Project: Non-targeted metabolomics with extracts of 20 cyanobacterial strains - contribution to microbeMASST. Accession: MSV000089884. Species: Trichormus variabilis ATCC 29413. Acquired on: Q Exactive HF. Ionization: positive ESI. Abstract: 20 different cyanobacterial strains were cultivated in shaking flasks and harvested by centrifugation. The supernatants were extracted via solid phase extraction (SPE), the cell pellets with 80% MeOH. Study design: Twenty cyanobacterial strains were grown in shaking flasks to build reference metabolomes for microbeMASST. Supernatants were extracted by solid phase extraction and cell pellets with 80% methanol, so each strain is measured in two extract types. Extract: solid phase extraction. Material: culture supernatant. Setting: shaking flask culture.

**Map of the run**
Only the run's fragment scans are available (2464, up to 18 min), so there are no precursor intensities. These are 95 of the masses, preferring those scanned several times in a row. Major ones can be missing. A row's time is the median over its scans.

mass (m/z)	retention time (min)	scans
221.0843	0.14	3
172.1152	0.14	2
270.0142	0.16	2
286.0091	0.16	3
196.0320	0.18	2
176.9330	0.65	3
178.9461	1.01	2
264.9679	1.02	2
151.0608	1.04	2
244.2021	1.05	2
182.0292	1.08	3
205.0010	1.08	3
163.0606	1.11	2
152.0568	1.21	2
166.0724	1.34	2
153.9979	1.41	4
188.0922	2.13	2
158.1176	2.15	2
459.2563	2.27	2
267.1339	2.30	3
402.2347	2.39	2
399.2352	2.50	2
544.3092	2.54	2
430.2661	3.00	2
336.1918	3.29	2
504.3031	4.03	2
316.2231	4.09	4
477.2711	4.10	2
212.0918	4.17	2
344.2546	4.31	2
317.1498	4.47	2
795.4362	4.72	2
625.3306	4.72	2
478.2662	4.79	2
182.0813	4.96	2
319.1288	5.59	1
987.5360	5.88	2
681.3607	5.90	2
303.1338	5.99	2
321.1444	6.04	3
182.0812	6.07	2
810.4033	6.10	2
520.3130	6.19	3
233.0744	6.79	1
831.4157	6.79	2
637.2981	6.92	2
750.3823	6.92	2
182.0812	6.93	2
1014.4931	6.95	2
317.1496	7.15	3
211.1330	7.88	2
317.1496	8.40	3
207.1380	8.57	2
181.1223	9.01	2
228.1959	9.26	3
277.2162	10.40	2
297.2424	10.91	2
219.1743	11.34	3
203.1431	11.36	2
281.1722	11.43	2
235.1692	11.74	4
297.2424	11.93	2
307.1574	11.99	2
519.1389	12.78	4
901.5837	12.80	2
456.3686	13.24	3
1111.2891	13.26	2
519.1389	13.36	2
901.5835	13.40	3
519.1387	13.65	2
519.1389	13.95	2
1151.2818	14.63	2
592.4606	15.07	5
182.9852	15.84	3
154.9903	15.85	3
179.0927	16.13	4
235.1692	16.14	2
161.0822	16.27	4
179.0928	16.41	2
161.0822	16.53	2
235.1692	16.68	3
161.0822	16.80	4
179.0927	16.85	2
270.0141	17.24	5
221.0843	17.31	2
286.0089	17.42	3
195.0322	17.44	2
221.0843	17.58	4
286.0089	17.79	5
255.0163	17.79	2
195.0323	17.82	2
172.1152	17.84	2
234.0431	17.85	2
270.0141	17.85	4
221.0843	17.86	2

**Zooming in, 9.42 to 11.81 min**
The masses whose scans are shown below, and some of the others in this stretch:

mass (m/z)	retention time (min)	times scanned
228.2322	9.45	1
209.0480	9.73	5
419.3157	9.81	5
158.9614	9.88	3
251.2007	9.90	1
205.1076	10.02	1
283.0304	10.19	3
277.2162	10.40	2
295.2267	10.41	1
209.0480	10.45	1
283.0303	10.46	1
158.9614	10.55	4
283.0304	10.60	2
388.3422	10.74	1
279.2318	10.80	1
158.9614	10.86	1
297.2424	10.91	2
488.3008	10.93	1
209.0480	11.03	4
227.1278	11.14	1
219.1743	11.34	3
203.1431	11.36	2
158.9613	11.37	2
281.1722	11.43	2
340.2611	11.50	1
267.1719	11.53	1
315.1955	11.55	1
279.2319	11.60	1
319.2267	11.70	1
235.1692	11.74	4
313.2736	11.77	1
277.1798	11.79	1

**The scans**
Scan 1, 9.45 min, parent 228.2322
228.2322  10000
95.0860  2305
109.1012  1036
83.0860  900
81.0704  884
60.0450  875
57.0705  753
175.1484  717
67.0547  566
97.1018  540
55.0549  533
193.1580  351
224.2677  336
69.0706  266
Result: C14H30NO+; most likely C14H29NO as [M+H]+. No structure assigned.
Peak formulas, by exact mass: 55.0549 C4H7+ | 57.0705 C4H9+ | 60.0450 C2H6NO+ | 67.0547 C5H7+ | 69.0706 C5H9+ | 81.0704 C6H9+ | 83.0860 C6H11+ | 95.0860 C7H11+ | 97.1018 C7H13+ | 109.1012 C8H13+ | 228.2322 C14H30NO+ (precursor)

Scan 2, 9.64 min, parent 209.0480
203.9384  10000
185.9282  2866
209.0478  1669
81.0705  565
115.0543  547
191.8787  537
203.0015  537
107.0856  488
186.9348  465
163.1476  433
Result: Reads as inorganic or metal-containing ion. This scan alone may not settle the call.

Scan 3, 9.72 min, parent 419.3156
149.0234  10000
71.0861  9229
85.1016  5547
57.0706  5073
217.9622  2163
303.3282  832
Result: Tentative formulas, best first: C26H43O4+, score 0.71. The first would be C26H42O4 as [M+H]+. Assuming C26H43O4+: assigned product ions: 149.0234 C8H5O3+, 85.1016 C6H13+, 71.0861 C5H11+, 57.0706 C4H9+. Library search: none.

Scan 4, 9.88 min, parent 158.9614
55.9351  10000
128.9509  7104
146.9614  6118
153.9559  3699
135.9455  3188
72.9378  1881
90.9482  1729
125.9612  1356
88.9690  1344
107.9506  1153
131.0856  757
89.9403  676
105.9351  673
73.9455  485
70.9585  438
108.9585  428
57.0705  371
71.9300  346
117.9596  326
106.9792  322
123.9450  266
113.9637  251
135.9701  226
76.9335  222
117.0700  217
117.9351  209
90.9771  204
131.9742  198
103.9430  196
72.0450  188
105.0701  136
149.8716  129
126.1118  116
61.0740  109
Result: Reads as salt cluster ion.

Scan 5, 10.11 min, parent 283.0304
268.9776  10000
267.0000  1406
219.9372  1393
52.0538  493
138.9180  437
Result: Reads as inorganic or metal-containing ion.

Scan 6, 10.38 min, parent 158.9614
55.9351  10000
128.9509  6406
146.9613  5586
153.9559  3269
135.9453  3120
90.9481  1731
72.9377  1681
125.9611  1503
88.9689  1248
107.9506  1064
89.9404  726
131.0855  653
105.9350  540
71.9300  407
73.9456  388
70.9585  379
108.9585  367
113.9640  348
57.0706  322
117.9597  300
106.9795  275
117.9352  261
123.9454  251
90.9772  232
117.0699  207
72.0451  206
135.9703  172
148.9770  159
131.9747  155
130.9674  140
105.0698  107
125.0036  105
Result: Reads as salt cluster ion.

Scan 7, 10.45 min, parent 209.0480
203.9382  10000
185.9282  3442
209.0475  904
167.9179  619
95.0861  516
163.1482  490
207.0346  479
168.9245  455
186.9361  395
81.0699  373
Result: Reads as inorganic or metal-containing ion.

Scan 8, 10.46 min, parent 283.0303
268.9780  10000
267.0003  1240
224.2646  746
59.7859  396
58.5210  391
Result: Reads as inorganic or metal-containing ion. This scan alone may not settle the call.

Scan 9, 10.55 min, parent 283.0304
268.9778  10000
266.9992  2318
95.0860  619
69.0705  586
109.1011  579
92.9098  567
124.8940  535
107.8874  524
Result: Reads as inorganic or metal-containing ion. This scan alone may not settle the call.

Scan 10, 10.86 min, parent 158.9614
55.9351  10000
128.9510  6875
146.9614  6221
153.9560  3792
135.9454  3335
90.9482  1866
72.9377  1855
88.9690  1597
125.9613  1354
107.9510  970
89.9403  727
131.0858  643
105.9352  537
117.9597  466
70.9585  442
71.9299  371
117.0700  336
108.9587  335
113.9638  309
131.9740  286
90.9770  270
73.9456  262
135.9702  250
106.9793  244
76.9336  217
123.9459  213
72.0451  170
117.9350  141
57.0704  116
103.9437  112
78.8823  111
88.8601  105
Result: Reads as salt cluster ion.

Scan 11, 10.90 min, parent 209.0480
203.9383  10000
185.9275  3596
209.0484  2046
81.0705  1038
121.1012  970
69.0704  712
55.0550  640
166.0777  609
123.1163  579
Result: Reads as inorganic or metal-containing ion.

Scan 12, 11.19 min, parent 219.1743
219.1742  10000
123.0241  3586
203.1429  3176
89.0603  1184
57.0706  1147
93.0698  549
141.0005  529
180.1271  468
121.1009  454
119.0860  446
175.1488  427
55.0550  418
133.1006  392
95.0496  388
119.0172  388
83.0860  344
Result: Composition C15H23O+; not identified further.
Peak formulas, by exact mass: 55.0550 C4H7+ | 57.0706 C4H9+ | 83.0860 C6H11+ | 93.0698 C7H9+ | 95.0496 C6H7O+ | 119.0860 C9H11+ | 121.1009 C9H13+ | 133.1006 C10H13+ | 175.1488 C13H19+ | 203.1429 C14H19O+ | 219.1742 C15H23O+ (precursor)

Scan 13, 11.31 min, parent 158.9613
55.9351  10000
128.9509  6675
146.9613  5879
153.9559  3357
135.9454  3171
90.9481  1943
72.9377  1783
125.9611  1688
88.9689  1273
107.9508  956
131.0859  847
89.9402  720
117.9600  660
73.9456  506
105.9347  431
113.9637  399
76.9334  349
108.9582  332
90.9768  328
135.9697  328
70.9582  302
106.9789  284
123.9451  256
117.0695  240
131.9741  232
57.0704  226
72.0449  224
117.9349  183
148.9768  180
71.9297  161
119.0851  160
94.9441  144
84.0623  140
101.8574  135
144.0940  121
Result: Reads as salt cluster ion.

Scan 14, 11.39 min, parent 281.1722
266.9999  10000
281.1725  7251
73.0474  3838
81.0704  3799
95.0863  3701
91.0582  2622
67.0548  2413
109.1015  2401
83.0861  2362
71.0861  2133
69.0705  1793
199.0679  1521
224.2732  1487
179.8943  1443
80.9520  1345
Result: Tentative composition C14H26NaO4+.

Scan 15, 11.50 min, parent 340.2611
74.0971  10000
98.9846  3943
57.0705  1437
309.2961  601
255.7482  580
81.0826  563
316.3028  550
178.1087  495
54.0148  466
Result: Small ions: 74.0971 C4H12N+, 57.0705 C4H9+. Formula: undetermined. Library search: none.

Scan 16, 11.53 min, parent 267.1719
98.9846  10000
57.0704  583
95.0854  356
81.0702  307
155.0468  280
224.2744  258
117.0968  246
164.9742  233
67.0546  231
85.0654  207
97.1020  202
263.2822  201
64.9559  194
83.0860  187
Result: [M+H]+ of C12H27O4P, probably Tributyl phosphate, CCCCOP(=O)(OCCCC)OCCCC. Likely class: Organic phosphoric acids and derivatives.
Peak formulas, by exact mass: 57.0704 C4H9+ | 98.9846 H4O4P+
Candidates for C12H27O4P [M+H]+, with the chance of each: Tributyl phosphate, CCCCOP(=O)(OCCCC)OCCCC (0.90) | not listed (0.10)

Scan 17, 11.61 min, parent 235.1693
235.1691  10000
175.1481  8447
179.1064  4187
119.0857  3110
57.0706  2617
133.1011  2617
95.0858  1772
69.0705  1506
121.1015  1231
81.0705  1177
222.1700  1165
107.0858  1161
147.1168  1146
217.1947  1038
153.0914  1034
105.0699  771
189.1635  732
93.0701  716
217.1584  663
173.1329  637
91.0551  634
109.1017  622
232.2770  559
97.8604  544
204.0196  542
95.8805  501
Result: C15H23O2+; most likely C15H22O2 as [M+H]+. No structure assigned.
Peak formulas, by exact mass: 57.0706 C4H9+ | 69.0705 C5H9+ | 81.0705 C6H9+ | 91.0551 C7H7+ | 93.0701 C7H9+ | 95.0858 C7H11+ | 105.0699 C8H9+ | 107.0858 C8H11+ | 109.1017 C8H13+ | 119.0857 C9H11+ | 121.1015 C9H13+ | 133.1011 C10H13+ | 147.1168 C11H15+ | 153.0914 C9H13O2+ | 173.1329 C13H17+ | 175.1481 C13H19+ | 179.1064 C11H15O2+ | 189.1635 C14H21+ | 217.1584 C15H21O+ | 235.1691 C15H23O2+ (precursor)

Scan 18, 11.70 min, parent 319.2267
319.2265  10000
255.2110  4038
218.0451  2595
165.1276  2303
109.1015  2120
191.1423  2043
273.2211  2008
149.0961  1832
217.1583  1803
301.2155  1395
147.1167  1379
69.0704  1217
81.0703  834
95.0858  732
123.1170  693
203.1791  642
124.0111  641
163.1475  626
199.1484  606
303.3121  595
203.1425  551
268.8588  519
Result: C20H31O3+; most likely C20H30O3 as [M+H]+. No structure assigned. Likely class: Prenol lipids.
Peak formulas, by exact mass: 69.0704 C5H9+ | 81.0703 C6H9+ | 95.0858 C7H11+ | 109.1015 C8H13+ | 123.1170 C9H15+ | 147.1167 C11H15+ | 149.0961 C10H13O+ | 165.1276 C11H17O+ | 199.1484 C15H19+ | 203.1791 C15H23+ | 217.1583 C15H21O+ | 255.2110 C19H27+ | 273.2211 C19H29O+ | 319.2265 C20H31O3+ (precursor)

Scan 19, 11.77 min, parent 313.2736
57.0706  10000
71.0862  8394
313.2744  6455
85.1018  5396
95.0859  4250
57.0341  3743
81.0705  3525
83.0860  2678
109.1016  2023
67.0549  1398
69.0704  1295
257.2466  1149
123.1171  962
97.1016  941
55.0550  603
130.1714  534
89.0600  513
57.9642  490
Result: Probably MG 16:0, C19H38O4, as [M+H-H2O]+.
Peak formulas, by exact mass: 55.0550 C4H7+ | 57.0341 C3H5O+ | 57.0706 C4H9+ | 67.0549 C5H7+ | 69.0704 C5H9+ | 71.0862 C5H11+ | 81.0705 C6H9+ | 83.0860 C6H11+ | 85.1018 C6H13+ | 95.0859 C7H11+ | 97.1016 C7H13+ | 109.1016 C8H13+ | 123.1171 C9H15+ | 313.2744 C19H37O3+ (precursor)

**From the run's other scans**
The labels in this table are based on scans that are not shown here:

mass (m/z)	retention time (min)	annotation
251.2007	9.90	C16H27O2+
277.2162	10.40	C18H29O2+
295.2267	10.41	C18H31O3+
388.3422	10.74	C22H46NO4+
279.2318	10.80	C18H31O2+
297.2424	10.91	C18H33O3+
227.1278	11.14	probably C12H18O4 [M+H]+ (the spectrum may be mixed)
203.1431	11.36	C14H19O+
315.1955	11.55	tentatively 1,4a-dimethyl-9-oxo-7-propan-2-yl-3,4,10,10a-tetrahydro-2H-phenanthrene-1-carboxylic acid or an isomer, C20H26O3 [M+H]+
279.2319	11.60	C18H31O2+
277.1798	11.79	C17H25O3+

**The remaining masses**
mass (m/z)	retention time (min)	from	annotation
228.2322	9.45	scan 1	probably C14H29NO [M+H]+
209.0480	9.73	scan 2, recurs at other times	probably an inorganic or metal-containing ion (perhaps background, or a peak's tail)
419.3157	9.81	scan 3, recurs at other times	unknown (perhaps background, or a peak's tail)
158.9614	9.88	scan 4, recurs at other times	probably a salt cluster ion (perhaps background, or a peak's tail)
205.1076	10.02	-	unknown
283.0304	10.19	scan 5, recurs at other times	probably an inorganic or metal-containing ion (perhaps background, or a peak's tail)
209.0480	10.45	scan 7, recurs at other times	probably an inorganic or metal-containing ion (perhaps background, or a peak's tail)
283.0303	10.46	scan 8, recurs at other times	probably an inorganic or metal-containing ion (perhaps background, or a peak's tail)
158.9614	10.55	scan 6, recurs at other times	probably a salt cluster ion (perhaps background, or a peak's tail)
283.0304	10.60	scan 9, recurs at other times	probably an inorganic or metal-containing ion (perhaps background, or a peak's tail)
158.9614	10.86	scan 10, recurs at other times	probably a salt cluster ion (perhaps background, or a peak's tail)
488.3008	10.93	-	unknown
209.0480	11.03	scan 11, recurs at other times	probably an inorganic or metal-containing ion (perhaps background, or a peak's tail)
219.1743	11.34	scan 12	C15H23O+
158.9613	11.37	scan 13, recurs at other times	probably a salt cluster ion (perhaps background, or a peak's tail)
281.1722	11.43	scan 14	tentatively C14H26NaO4+
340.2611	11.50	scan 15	unknown
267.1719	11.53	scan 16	likely Tributyl phosphate, C12H27O4P [M+H]+, usually a lab contaminant
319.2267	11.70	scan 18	probably C20H30O3 [M+H]+
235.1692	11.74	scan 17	probably C15H22O2 [M+H]+
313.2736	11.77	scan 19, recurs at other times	likely MG 16:0, C19H38O4 [M+H-H2O]+ (perhaps background, or a peak's tail)